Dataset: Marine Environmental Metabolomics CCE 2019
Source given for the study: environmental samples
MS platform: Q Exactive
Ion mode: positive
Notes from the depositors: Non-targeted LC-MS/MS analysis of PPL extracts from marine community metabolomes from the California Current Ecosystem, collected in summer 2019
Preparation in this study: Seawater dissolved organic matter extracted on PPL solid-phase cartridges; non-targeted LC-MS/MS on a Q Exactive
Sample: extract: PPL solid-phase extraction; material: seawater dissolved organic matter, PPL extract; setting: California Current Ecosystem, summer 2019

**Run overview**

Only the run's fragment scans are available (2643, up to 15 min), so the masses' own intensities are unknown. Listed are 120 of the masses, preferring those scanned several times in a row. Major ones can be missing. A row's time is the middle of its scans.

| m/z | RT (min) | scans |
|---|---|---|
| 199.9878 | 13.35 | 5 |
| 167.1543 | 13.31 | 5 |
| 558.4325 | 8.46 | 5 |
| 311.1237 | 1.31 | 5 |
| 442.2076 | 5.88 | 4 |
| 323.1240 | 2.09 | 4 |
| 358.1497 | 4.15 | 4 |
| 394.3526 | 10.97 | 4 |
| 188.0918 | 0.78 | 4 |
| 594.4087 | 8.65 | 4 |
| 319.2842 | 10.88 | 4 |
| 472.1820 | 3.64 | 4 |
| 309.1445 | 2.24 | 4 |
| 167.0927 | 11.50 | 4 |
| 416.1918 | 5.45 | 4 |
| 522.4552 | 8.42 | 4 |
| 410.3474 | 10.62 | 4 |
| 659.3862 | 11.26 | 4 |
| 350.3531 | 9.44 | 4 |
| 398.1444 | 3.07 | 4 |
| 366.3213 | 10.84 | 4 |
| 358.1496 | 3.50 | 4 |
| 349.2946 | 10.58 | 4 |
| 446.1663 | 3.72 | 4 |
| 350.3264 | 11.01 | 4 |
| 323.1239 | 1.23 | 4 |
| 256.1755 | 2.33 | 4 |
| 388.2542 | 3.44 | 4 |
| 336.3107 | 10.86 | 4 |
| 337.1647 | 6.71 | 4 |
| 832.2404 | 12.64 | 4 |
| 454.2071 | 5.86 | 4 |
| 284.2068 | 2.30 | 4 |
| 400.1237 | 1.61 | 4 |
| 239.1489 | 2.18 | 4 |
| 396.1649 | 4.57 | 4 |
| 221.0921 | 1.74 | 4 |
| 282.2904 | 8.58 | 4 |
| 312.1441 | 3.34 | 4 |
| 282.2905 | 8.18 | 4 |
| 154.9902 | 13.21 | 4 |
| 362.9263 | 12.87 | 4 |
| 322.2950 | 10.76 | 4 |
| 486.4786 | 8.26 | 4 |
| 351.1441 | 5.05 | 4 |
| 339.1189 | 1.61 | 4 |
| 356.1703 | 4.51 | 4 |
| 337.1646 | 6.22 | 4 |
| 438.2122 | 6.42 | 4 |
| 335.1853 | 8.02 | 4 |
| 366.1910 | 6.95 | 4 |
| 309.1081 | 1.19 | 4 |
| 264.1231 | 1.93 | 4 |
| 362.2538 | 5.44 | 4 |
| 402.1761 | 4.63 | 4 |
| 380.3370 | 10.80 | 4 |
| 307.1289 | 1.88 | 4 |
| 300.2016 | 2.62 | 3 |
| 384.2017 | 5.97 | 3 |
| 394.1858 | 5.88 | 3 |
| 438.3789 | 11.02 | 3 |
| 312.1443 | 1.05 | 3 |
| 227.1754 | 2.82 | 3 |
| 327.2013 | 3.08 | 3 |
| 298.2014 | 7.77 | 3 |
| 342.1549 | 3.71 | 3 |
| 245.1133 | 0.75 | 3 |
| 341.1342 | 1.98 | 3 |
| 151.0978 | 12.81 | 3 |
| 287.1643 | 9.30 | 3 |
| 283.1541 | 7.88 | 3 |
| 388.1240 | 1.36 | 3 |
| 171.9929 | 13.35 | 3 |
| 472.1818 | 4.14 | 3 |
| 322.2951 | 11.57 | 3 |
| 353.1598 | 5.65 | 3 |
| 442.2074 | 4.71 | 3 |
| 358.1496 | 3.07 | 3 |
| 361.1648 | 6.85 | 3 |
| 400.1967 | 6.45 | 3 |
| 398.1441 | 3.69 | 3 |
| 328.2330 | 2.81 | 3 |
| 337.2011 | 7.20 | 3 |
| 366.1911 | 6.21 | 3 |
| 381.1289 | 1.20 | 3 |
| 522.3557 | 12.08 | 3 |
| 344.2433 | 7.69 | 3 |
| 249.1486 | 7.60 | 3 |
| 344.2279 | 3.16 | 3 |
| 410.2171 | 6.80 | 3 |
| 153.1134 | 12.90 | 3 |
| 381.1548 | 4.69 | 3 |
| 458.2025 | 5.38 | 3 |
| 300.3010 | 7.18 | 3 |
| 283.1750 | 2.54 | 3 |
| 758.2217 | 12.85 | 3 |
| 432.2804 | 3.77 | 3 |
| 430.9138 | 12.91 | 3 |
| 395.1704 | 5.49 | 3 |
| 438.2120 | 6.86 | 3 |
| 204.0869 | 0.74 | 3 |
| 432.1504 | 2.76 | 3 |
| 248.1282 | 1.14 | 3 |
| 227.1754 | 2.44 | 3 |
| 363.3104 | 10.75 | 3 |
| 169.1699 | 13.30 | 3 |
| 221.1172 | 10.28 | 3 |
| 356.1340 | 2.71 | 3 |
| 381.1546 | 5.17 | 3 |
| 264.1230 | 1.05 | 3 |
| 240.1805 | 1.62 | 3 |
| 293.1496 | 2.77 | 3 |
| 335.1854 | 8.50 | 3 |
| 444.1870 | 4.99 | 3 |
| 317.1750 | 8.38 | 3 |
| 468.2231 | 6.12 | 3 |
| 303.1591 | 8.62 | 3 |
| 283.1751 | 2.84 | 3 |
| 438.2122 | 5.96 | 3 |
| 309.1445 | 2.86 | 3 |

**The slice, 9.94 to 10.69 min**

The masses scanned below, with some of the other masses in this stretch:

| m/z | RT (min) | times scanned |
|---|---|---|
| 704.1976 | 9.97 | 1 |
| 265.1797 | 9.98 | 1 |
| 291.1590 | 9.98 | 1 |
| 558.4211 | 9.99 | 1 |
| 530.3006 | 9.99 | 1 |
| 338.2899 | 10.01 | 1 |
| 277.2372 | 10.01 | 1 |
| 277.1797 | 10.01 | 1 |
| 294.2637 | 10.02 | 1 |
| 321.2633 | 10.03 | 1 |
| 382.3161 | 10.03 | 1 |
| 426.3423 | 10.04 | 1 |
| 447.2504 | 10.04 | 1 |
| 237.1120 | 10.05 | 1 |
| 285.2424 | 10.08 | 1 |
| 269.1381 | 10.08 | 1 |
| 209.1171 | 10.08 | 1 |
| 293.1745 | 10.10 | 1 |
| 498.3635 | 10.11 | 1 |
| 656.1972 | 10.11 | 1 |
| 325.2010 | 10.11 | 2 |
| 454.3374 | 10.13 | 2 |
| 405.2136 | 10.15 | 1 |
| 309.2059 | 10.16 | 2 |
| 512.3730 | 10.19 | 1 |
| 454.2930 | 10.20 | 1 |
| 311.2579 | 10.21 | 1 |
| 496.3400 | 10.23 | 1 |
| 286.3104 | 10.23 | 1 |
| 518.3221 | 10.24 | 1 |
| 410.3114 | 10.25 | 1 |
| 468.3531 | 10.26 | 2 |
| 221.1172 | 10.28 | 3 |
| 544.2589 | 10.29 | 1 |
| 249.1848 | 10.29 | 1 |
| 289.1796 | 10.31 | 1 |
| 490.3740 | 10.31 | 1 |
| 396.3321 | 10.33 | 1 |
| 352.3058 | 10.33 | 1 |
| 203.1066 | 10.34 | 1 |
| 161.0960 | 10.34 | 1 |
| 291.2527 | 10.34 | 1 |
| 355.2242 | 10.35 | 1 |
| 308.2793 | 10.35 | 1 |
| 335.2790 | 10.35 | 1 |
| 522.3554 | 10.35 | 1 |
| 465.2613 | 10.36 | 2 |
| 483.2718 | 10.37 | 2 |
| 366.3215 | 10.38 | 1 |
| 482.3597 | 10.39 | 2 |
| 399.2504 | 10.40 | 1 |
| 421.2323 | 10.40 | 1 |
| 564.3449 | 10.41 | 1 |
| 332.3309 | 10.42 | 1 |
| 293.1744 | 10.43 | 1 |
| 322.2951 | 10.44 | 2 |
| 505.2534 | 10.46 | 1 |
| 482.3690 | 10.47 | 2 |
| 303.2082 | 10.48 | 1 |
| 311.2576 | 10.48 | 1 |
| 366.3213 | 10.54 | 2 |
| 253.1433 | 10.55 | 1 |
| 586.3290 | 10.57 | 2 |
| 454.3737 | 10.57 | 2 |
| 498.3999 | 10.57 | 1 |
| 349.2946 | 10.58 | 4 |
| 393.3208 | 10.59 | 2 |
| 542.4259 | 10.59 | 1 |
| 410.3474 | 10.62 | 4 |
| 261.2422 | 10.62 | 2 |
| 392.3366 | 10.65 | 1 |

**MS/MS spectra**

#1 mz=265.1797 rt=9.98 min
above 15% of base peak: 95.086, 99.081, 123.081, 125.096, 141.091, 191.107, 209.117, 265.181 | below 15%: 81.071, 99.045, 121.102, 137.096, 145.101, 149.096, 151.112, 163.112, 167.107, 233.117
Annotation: Composition C16H25O3+; not identified further.
Peak assignments: 81.071: C6H9+; 95.086: C7H11+; 99.045: C5H7O2+; 99.081: C6H11O+; 121.102: C9H13+; 123.081: C8H11O+; 125.096: C8H13O+; 137.096: C9H13O+; 141.091: C8H13O2+; 145.101: C11H13+; 149.096: C10H13O+; 151.112: C10H15O+; 163.112: C11H15O+; 167.107: C10H15O2+; 191.107: C12H15O2+; 209.117: C12H17O3+; 265.181: precursor

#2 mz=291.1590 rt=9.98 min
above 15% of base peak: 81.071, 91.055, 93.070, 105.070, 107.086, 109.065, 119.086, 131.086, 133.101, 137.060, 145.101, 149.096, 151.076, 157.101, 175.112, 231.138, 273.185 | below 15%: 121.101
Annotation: Composition C17H23O4+; not identified further.
Peak assignments: 81.071: C6H9+; 91.055: C7H7+; 93.070: C7H9+; 105.070: C8H9+; 107.086: C8H11+; 109.065: C7H9O+; 119.086: C9H11+; 121.101: C9H13+; 131.086: C10H11+; 133.101: C10H13+; 137.060: C8H9O2+; 145.101: C11H13+; 149.096: C10H13O+; 151.076: C9H11O2+; 157.101: C12H13+; 175.112: C12H15O+; 231.138: C15H19O2+

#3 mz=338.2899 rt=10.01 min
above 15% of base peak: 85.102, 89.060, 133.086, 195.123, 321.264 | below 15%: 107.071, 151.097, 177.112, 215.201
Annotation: C17H40NO5+; most likely C17H36O5 as [M+NH4]+. No structure assigned. Likely class: Organooxygen compounds.
Structure candidates for C17H36O5 [M+NH4]+, most likely first: 2-[2-[2-(2-nonoxyethoxy)ethoxy]ethoxy]ethanol, CCCCCCCCCOCCOCCOCCOCCO, p=0.34; 2-[2-[2-[2-(7-methyloctoxy)ethoxy]ethoxy]ethoxy]ethanol, CC(C)CCCCCCOCCOCCOCCOCCO, p=0.06; none of these, p=0.60
Peak assignments: 85.102: C6H13+; 107.071: C4H11O3+; 151.097: C6H15O4+; 195.123: C8H19O5+

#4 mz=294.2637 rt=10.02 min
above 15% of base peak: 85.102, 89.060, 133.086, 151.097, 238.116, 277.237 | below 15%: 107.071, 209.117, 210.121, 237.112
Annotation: C15H36NO4+; most likely C15H32O4 as [M+NH4]+. No structure assigned. Likely class: Organooxygen compounds.
Structure candidates for C15H32O4 [M+NH4]+, most likely first: 2-[2-(2-nonoxyethoxy)ethoxy]ethanol, CCCCCCCCCOCCOCCOCCO, p=0.45; 2-[2-[2-(7-methyloctoxy)ethoxy]ethoxy]ethanol, CC(C)CCCCCCOCCOCCOCCO, p=0.04; none of these, p=0.51
Peak assignments: 85.102: C6H13+; 107.071: C4H11O3+; 151.097: C6H15O4+; 277.237: C15H33O4+

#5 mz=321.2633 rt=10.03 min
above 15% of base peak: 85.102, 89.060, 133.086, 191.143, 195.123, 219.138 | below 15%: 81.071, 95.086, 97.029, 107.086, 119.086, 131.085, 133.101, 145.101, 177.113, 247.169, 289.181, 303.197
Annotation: Elutes with scan 3, and the two masses fit one molecule, C17H36O5, as [M+NH4]+ there and [M+H]+ here. The ion is then C17H37O5+.
Structure candidates for C17H36O5 [M+H]+, most likely first: 2-[2-[2-(2-nonoxyethoxy)ethoxy]ethoxy]ethanol, CCCCCCCCCOCCOCCOCCOCCO, p=0.19; none of these, p=0.81
Peak assignments: 81.071: C6H9+; 85.102: C6H13+; 95.086: C7H11+; 97.029: C5H5O2+; 107.086: C8H11+; 119.086: C9H11+; 131.085: C10H11+; 133.101: C10H13+; 145.101: C11H13+; 195.123: C8H19O5+

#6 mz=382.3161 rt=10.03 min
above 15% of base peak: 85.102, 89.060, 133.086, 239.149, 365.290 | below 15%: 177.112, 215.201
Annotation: C19H44NO6+; most likely C19H40O6 as [M+NH4]+. No structure assigned. Likely class: Organooxygen compounds.
Peak assignments: 85.102: C6H13+; 89.060: C4H9O2+; 133.086: C6H13O3+; 177.112: C8H17O4+; 239.149: C10H23O6+

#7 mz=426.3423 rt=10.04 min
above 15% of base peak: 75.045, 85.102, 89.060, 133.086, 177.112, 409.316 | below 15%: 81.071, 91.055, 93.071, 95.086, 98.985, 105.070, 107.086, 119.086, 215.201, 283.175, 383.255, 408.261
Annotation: C21H48NO7+; most likely C21H44O7 as [M+NH4]+. No structure assigned. Likely class: Organooxygen compounds.
Structure candidates for C21H44O7 [M+NH4]+, most likely first: CCCCCCCCCOCCOCCOCCOCCOCCOCCO, p=0.49; none of these, p=0.51
Peak assignments: 75.045: C3H7O2+; 81.071: C6H9+; 85.102: C6H13+; 89.060: C4H9O2+; 91.055: C7H7+; 93.071: C7H9+; 95.086: C7H11+; 105.070: C8H9+; 107.086: C8H11+; 119.086: C9H11+; 133.086: C6H13O3+; 177.112: C8H17O4+; 215.201: C13H27O2+; 409.316: C21H45O7+

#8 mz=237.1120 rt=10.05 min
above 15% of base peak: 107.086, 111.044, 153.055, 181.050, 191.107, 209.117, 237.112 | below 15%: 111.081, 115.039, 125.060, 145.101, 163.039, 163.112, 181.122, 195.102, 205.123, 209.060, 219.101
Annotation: Composition C13H17O4+; not identified further.
Structure candidates for C13H16O4 [M+H]+, most likely first: CC1(C)CC(=O)C2=C(C1)OC1OC(=O)CC21C, p=0.06; CC1(C)CC(=O)C2=C(C1)OC1(CCC(=O)O1)C2, p=0.06; none of these, p=0.88
Peak assignments: 107.086: C8H11+; 111.044: C6H7O2+; 111.081: C7H11O+; 115.039: C5H7O3+; 125.060: C7H9O2+; 145.101: C11H13+; 153.055: C8H9O3+; 163.039: C9H7O3+; 163.112: C11H15O+; 181.050: C9H9O4+; 181.122: C11H17O2+; 191.107: C12H15O2+; 195.102: C11H15O3+; 209.117: C12H17O3+; 237.112: precursor

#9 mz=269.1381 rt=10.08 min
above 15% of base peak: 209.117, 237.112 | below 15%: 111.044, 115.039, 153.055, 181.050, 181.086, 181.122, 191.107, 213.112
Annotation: C14H21O5+; most likely C14H20O5 as [M+H]+. No structure assigned.
Structure candidates for C14H20O5 [M+H]+, most likely first: methyl 5-(4,4-dimethyl-2,6-dioxocyclohexyl)-5-oxopentanoate, COC(=O)CCCC(=O)C1C(=O)CC(C)(C)CC1=O, p=0.18; COC(=O)CC1CCOC(=O)C12CC(C)(C)CC2=O, p=0.12; COC(=O)CCC(O)=C1C(=O)CC(C)(C)C(C)C1=O (in silico), p=0.04; none of these, p=0.66
Peak assignments: 111.044: C6H7O2+; 115.039: C5H7O3+; 153.055: C8H9O3+; 181.050: C9H9O4+; 181.086: C10H13O3+; 181.122: C11H17O2+; 191.107: C12H15O2+; 209.117: C12H17O3+; 213.112: C11H17O4+; 237.112: C13H17O4+

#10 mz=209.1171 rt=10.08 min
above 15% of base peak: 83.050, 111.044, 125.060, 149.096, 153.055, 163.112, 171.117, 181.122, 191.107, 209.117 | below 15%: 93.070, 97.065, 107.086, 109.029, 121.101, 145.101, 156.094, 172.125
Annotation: Composition C12H17O3+; not identified further.
Peak assignments: 83.050: C5H7O+; 93.070: C7H9+; 97.065: C6H9O+; 107.086: C8H11+; 109.029: C6H5O2+; 111.044: C6H7O2+; 121.101: C9H13+; 125.060: C7H9O2+; 145.101: C11H13+; 149.096: C10H13O+; 153.055: C8H9O3+; 156.094: C12H12+•; 163.112: C11H15O+; 181.122: C11H17O2+; 191.107: C12H15O2+; 209.117: precursor

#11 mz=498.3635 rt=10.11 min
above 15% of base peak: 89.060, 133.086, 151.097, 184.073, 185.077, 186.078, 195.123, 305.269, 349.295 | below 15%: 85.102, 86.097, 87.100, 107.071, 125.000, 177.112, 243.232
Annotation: Fragments with one fitting formula: 133.086 C6H13O3+, 107.071 C4H11O3+, 89.060 C4H9O2+, 86.097 C5H12N+, 85.102 C6H13+. Formula: undetermined. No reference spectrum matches.

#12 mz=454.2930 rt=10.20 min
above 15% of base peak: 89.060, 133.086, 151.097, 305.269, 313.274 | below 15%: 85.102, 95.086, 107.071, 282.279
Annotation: [M+H]+ of LPE 16:0, C21H44NO7P (rule-based lipid annotation).
Peak assignments: 85.102: C6H13+; 89.060: C4H9O2+; 95.086: C7H11+; 107.071: C4H11O3+; 133.086: C6H13O3+; 151.097: C6H15O4+; 282.279: C18H36NO+; 305.269: C17H37O4+

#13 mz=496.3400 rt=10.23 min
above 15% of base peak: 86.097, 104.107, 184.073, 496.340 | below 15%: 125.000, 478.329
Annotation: Lipid: LPC 16:0 (C24H50NO7P, [M+H]+).
Peak assignments: 86.097: C5H12N+; 104.107: C5H14NO+; 125.000: C2H6O4P+; 184.073: C5H15NO4P+; 478.329: C24H49NO6P+; 496.340: precursor

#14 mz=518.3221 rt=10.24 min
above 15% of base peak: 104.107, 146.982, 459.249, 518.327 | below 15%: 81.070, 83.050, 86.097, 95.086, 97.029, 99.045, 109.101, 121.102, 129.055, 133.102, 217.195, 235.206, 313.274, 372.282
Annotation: Elutes with scan 13, and together they fit one molecule, C24H50NO7P, as [M+H]+ there and [M+Na]+ here. Level 3: C24H50NO7P | [M+Na]+ | LPC 16:0 or isomer. Compound class: lysophosphatidylcholine.
Peak assignments: 81.070: C6H9+; 86.097: C5H12N+; 95.086: C7H11+; 104.107: C5H14NO+; 109.101: C8H13+; 146.982: C2H5NaO4P+; 459.249: C21H41NaO7P+; 518.327: precursor

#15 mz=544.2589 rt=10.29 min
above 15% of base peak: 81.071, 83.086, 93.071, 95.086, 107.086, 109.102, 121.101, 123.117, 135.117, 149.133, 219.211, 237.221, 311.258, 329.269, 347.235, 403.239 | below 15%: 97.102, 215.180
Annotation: Fragments with one fitting formula: 149.133 C11H17+, 135.117 C10H15+, 123.117 C9H15+, 121.101 C9H13+, 109.102 C8H13+, 107.086 C8H11+, 97.102 C7H13+, 95.086 C7H11+, 93.071 C7H9+, 83.086 C6H11+, 81.071 C6H9+. Formula: undetermined. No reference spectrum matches.

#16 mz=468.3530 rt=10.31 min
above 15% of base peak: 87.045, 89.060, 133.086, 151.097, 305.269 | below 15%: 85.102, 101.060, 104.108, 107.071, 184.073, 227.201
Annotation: C23H50NO8+; most likely C23H46O8 as [M+NH4]+. No structure assigned. Likely class: Organooxygen compounds.
Peak assignments: 85.102: C6H13+; 87.045: C4H7O2+; 89.060: C4H9O2+; 101.060: C5H9O2+; 107.071: C4H11O3+; 133.086: C6H13O3+; 151.097: C6H15O4+; 227.201: C14H27O2+; 305.269: C17H37O4+

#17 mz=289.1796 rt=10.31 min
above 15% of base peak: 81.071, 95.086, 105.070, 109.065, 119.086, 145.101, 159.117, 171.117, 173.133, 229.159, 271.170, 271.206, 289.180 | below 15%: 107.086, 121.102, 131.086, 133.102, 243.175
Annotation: Composition C18H25O3+; not identified further.
Peak assignments: 81.071: C6H9+; 95.086: C7H11+; 105.070: C8H9+; 107.086: C8H11+; 109.065: C7H9O+; 119.086: C9H11+; 121.102: C9H13+; 131.086: C10H11+; 133.102: C10H13+; 145.101: C11H13+; 159.117: C12H15+; 171.117: C13H15+; 173.133: C13H17+; 229.159: C16H21O+; 243.175: C17H23O+; 271.170: C18H23O2+; 289.180: precursor

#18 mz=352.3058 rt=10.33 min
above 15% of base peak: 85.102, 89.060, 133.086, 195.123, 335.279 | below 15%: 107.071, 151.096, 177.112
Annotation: C18H42NO5+; most likely C18H38O5 as [M+NH4]+. No structure assigned. Likely class: Organooxygen compounds.
Structure candidates for C18H38O5 [M+NH4]+, most likely first: 2-[2-[2-(2-decoxyethoxy)ethoxy]ethoxy]ethanol, CCCCCCCCCCOCCOCCOCCOCCO, p=0.37; 2-[2-[2-[2-(8-methylnonoxy)ethoxy]ethoxy]ethoxy]ethanol, CC(C)CCCCCCCOCCOCCOCCOCCO, p=0.05; none of these, p=0.58
Peak assignments: 85.102: C6H13+; 107.071: C4H11O3+; 151.096: C6H15O4+; 195.123: C8H19O5+

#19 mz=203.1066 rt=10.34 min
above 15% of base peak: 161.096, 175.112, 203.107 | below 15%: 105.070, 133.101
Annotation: Composition C13H15O2+; not identified further.
Peak assignments: 105.070: C8H9+; 133.101: C10H13+; 161.096: C11H13O+; 175.112: C12H15O+; 203.107: precursor

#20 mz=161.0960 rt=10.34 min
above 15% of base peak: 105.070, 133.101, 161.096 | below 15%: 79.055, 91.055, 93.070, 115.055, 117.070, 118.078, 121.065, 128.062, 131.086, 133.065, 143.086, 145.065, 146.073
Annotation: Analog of 4-Phenyl-3-buten-2-one (CC(=O)C=Cc1ccccc1); mass difference +14.0157, +CH2. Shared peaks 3, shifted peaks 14. Ion C11H13O+, neutral C11H12O. Likely change: one more CH2 (methylated form or homolog). Treat the relationship as a lead only.
Peak assignments: 79.055: C6H7+; 91.055: C7H7+; 93.070: C7H9+; 105.070: C8H9+; 115.055: C9H7+; 117.070: C9H9+; 121.065: C8H9O+; 131.086: C10H11+; 133.101: C10H13+; 143.086: C11H11+; 145.065: C10H9O+; 146.073: C10H10O+•; 161.096: precursor

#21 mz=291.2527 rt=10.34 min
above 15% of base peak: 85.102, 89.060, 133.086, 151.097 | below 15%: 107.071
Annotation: C16H35O4+; most likely C16H34O4 as [M+H]+. No structure assigned. Likely class: Organooxygen compounds.
Peak assignments: 85.102: C6H13+; 107.071: C4H11O3+; 151.097: C6H15O4+

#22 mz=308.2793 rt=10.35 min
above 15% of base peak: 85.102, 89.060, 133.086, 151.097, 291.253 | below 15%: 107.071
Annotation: Appears at about the same time as scan 21, and together they fit one molecule, C16H34O4, as [M+H]+ there and [M+NH4]+ here. [M+NH4]+ of C16H34O4; a weak lead is 2-[2-(2-decoxyethoxy)ethoxy]ethanol, CCCCCCCCCCOCCOCCOCCO or something close to it. Likely class: Organooxygen compounds.
Peak assignments: 85.102: C6H13+; 107.071: C4H11O3+; 151.097: C6H15O4+

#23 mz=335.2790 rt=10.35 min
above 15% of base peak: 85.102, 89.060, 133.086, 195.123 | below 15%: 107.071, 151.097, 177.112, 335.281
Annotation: Appears at about the same time as scan 18, and the two masses fit one molecule, C18H38O5, as [M+NH4]+ there and [M+H]+ here. That would make the ion C18H39O5+.
Peak assignments: 85.102: C6H13+; 107.071: C4H11O3+; 151.097: C6H15O4+; 195.123: C8H19O5+; 335.281: precursor

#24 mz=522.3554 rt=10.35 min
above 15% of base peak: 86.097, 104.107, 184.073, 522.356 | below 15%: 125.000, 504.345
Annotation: [M+H]+ of LPC 18:1, C26H52NO7P (rule-based lipid annotation).
Peak assignments: 86.097: C5H12N+; 104.107: C5H14NO+; 125.000: C2H6O4P+; 184.073: C5H15NO4P+; 522.356: precursor

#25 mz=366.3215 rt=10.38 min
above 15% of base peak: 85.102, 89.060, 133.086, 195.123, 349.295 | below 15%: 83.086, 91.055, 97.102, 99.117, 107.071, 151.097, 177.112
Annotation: C19H44NO5+; most likely C19H40O5 as [M+NH4]+. No structure assigned. Likely class: Organooxygen compounds.
Structure candidates for C19H40O5 [M+NH4]+, most likely first: 2-[2-[2-(2-undecoxyethoxy)ethoxy]ethoxy]ethanol, CCCCCCCCCCCOCCOCCOCCOCCO, p=0.23; none of these, p=0.77
Peak assignments: 83.086: C6H11+; 85.102: C6H13+; 91.055: C7H7+; 97.102: C7H13+; 99.117: C7H15+; 107.071: C4H11O3+; 151.097: C6H15O4+; 195.123: C8H19O5+; 349.295: C19H41O5+

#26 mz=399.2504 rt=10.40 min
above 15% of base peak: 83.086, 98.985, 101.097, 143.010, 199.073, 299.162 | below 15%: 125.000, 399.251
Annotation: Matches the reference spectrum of Tri(butoxyethyl)phosphate. Formula C18H39O7P, ion [M+H]+, structure O(CCOCCCC)P(=O)(OCCOCCCC)OCCOCCCC. (Organic phosphoric acids and derivatives).
Peak assignments: 83.086: C6H11+; 98.985: H4O4P+; 101.097: C6H13O+ (piece *CCOCCCC); 125.000: C2H6O4P+; 143.010: C2H8O5P+; 199.073: C6H16O5P+; 299.162: C12H28O6P+ (piece *OP(=O)(OCCOCCCC)OCCOCCCC); 399.251: precursor

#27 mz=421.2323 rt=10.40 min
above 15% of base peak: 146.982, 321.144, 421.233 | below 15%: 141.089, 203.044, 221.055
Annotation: Comes out with scan 26, and together they fit one molecule, C18H39O7P, as [M+H]+ there and [M+Na]+ here. That would make the ion C18H39NaO7P+.
Structure candidates for C18H39O7P [M+Na]+, most likely first: Tri(butoxyethyl)phosphate, CCCCOCCOP(=O)(OCCOCCCC)OCCOCCCC, p=0.17; none of these, p=0.83
Peak assignments: 141.089: C6H14NaO2+; 146.982: C2H5NaO4P+; 203.044: C6H13NaO4P+; 221.055: C6H15NaO5P+; 421.233: precursor

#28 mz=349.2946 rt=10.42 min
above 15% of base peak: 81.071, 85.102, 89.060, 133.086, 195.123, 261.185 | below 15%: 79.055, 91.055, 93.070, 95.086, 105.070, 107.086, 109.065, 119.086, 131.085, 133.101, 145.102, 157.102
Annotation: C19H41O5+; most likely C19H40O5 as [M+H]+. No structure assigned. Likely class: Organooxygen compounds.
Structure candidates for C19H40O5 [M+H]+, most likely first: 2-[2-[2-(2-undecoxyethoxy)ethoxy]ethoxy]ethanol, CCCCCCCCCCCOCCOCCOCCOCCO, p=0.18; none of these, p=0.82
Peak assignments: 79.055: C6H7+; 81.071: C6H9+; 85.102: C6H13+; 91.055: C7H7+; 93.070: C7H9+; 95.086: C7H11+; 105.070: C8H9+; 107.086: C8H11+; 109.065: C7H9O+; 119.086: C9H11+; 131.085: C10H11+; 133.101: C10H13+; 145.102: C11H13+; 195.123: C8H19O5+

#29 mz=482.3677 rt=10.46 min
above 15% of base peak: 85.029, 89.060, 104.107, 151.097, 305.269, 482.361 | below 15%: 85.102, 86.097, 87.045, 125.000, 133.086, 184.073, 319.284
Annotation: Composition C24H52NO8+; not identified further.
Peak assignments: 85.029: C4H5O2+; 85.102: C6H13+; 87.045: C4H7O2+; 89.060: C4H9O2+; 133.086: C6H13O3+; 151.097: C6H15O4+

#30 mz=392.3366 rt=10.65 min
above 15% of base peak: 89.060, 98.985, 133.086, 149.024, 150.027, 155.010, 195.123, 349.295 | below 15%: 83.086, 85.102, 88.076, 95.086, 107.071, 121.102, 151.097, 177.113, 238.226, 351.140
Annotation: Ion formula probably C21H46NO5+.
Peak assignments: 83.086: C6H11+; 85.102: C6H13+; 88.076: C4H10NO+; 95.086: C7H11+; 107.071: C4H11O3+; 121.102: C9H13+; 151.097: C6H15O4+; 195.123: C8H19O5+; 349.295: C19H41O5+

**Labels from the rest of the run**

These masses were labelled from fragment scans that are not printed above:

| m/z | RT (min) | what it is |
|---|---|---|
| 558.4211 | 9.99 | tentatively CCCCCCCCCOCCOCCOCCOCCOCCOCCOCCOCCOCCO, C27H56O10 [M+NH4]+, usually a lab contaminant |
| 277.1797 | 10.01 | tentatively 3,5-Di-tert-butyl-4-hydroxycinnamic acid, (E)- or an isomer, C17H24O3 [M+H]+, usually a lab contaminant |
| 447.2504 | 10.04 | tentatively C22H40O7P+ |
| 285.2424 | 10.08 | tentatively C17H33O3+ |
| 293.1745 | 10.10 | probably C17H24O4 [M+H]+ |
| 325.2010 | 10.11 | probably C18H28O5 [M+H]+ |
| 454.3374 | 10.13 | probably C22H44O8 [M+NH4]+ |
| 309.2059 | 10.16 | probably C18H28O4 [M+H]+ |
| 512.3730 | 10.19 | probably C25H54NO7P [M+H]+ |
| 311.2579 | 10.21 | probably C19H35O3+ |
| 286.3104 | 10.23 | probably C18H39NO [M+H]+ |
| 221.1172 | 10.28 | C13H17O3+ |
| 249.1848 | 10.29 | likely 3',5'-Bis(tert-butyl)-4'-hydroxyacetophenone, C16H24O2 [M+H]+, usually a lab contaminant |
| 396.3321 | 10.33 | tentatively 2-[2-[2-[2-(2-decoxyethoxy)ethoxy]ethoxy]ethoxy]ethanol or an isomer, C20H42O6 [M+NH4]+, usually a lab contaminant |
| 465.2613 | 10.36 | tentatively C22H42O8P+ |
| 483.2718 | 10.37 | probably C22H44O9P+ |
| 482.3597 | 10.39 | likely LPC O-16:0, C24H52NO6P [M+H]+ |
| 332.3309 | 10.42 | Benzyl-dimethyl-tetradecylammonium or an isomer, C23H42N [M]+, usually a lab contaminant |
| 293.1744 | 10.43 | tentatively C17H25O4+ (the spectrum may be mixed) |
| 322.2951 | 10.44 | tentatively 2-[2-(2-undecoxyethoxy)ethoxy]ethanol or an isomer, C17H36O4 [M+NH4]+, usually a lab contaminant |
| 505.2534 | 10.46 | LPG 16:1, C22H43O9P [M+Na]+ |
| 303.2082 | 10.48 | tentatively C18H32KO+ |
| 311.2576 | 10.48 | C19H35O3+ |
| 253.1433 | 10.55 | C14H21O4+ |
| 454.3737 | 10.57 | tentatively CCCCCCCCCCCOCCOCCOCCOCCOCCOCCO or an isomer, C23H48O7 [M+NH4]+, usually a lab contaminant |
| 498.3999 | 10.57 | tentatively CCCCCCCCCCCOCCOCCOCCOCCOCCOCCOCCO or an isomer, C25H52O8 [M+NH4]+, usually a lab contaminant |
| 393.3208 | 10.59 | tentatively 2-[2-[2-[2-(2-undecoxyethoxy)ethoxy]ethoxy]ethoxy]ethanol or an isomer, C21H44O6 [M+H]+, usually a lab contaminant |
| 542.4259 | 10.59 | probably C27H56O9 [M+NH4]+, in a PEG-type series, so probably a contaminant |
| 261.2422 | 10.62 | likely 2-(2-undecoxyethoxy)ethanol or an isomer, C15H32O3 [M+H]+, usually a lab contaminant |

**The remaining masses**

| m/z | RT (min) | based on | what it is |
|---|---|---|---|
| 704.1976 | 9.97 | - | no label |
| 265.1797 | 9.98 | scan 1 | C16H25O3+ |
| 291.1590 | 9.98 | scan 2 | C17H23O4+ |
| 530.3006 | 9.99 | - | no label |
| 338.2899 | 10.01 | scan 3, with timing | probably [M+NH4]+ of the molecule that gives 321.2633 (C17H36O5) |
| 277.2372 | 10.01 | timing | probably [M+H]+ of the molecule that gives 294.2637 (C15H32O4), in a PEG-type series, so probably a contaminant |
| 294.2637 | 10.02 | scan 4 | probably C15H32O4 [M+NH4]+, in a PEG-type series, so probably a contaminant |
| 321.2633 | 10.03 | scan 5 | probably C17H36O5 [M+H]+ |
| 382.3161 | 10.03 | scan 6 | probably C19H40O6 [M+NH4]+, in a PEG-type series, so probably a contaminant |
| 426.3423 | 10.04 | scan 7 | probably C21H44O7 [M+NH4]+, in a PEG-type series, so probably a contaminant |
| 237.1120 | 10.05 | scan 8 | C13H17O4+ |
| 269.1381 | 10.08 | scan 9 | probably C14H20O5 [M+H]+ |
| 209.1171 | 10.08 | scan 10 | C12H17O3+ |
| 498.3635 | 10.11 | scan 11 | no label |
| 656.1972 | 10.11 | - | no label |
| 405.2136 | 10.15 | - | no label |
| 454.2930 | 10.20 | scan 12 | LPE 16:0, C21H44NO7P [M+H]+ |
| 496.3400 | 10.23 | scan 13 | LPC 16:0, C24H50NO7P [M+H]+ |
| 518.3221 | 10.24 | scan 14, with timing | probably [M+Na]+ of the molecule that gives 496.3400 (LPC 16:0) |
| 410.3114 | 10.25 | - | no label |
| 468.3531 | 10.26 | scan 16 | probably C23H46O8 [M+NH4]+ |
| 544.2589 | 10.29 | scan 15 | no label |
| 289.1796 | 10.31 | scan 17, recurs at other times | C18H25O3+ (perhaps background, or a peak's tail) |
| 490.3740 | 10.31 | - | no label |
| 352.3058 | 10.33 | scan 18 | probably C18H38O5 [M+NH4]+ |
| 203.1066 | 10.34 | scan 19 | C13H15O2+ |
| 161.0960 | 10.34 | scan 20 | C11H13O+ |
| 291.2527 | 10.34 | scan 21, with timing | probably [M+H]+ of the molecule that gives 308.2793 (tentatively 2-[2-(2-decoxyethoxy)ethoxy]ethanol or an isomer), usually a lab contaminant |
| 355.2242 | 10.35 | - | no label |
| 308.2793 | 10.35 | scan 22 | tentatively 2-[2-(2-decoxyethoxy)ethoxy]ethanol or an isomer, C16H34O4 [M+NH4]+, usually a lab contaminant |
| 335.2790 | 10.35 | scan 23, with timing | probably [M+H]+ of the molecule that gives 352.3058 (C18H38O5) |
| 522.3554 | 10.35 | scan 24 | LPC 18:1, C26H52NO7P [M+H]+ |
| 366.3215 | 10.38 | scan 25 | probably C19H40O5 [M+NH4]+, in a PEG-type series, so probably a contaminant |
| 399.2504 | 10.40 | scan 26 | putatively Tri(butoxyethyl)phosphate, C18H39O7P [M+H]+, usually a lab contaminant |
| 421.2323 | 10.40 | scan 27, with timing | probably [M+Na]+ of the molecule that gives 399.2504 (putatively Tri(butoxyethyl)phosphate), usually a lab contaminant |
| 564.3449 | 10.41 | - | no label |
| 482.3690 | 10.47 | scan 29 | C24H52NO8+ |
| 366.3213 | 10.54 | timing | probably [M+NH4]+ of the molecule that gives 349.2946 (C19H40O5) |
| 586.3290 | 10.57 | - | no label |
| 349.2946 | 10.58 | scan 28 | probably C19H40O5 [M+H]+ |
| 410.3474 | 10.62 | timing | probably [M+NH4]+ of the molecule that gives 393.3208 (C21H44O6), usually a lab contaminant |
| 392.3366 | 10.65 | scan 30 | tentatively C21H46NO5+ |

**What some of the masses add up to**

- At 10.02 min, 2 masses probably come from one molecule, C15H32O4, in a PEG-type series, so probably a contaminant: 294.2637 [M+NH4]+ and 277.2372 [M+H]+.
- At 10.03 min, 2 masses probably come from one molecule, C17H36O5: 321.2633 [M+H]+ and 338.2899 [M+NH4]+.
- At 10.23 min, 2 masses probably come from one molecule, LPC 16:0 (C24H50NO7P): 496.3400 [M+H]+ and 518.3221 [M+Na]+.
- At 10.33 min, 2 masses probably come from one molecule, C18H38O5: 352.3058 [M+NH4]+ and 335.2790 [M+H]+.
- At 10.35 min, 2 masses probably come from one molecule, tentatively 2-[2-(2-decoxyethoxy)ethoxy]ethanol or an isomer (C16H34O4), usually a lab contaminant: 308.2793 [M+NH4]+ and 291.2527 [M+H]+.
- At 10.40 min, 2 masses probably come from one molecule, putatively Tri(butoxyethyl)phosphate (C18H39O7P), usually a lab contaminant: 399.2504 [M+H]+ and 421.2323 [M+Na]+.
- At 10.58 min, 2 masses probably come from one molecule, C19H40O5: 349.2946 [M+H]+ and 366.3213 [M+NH4]+.
- At 10.59 min, 2 masses probably come from one molecule, tentatively 2-[2-[2-[2-(2-undecoxyethoxy)ethoxy]ethoxy]ethoxy]ethanol or an isomer (C21H44O6), usually a lab contaminant: 393.3208 [M+H]+ and 410.3474 [M+NH4]+.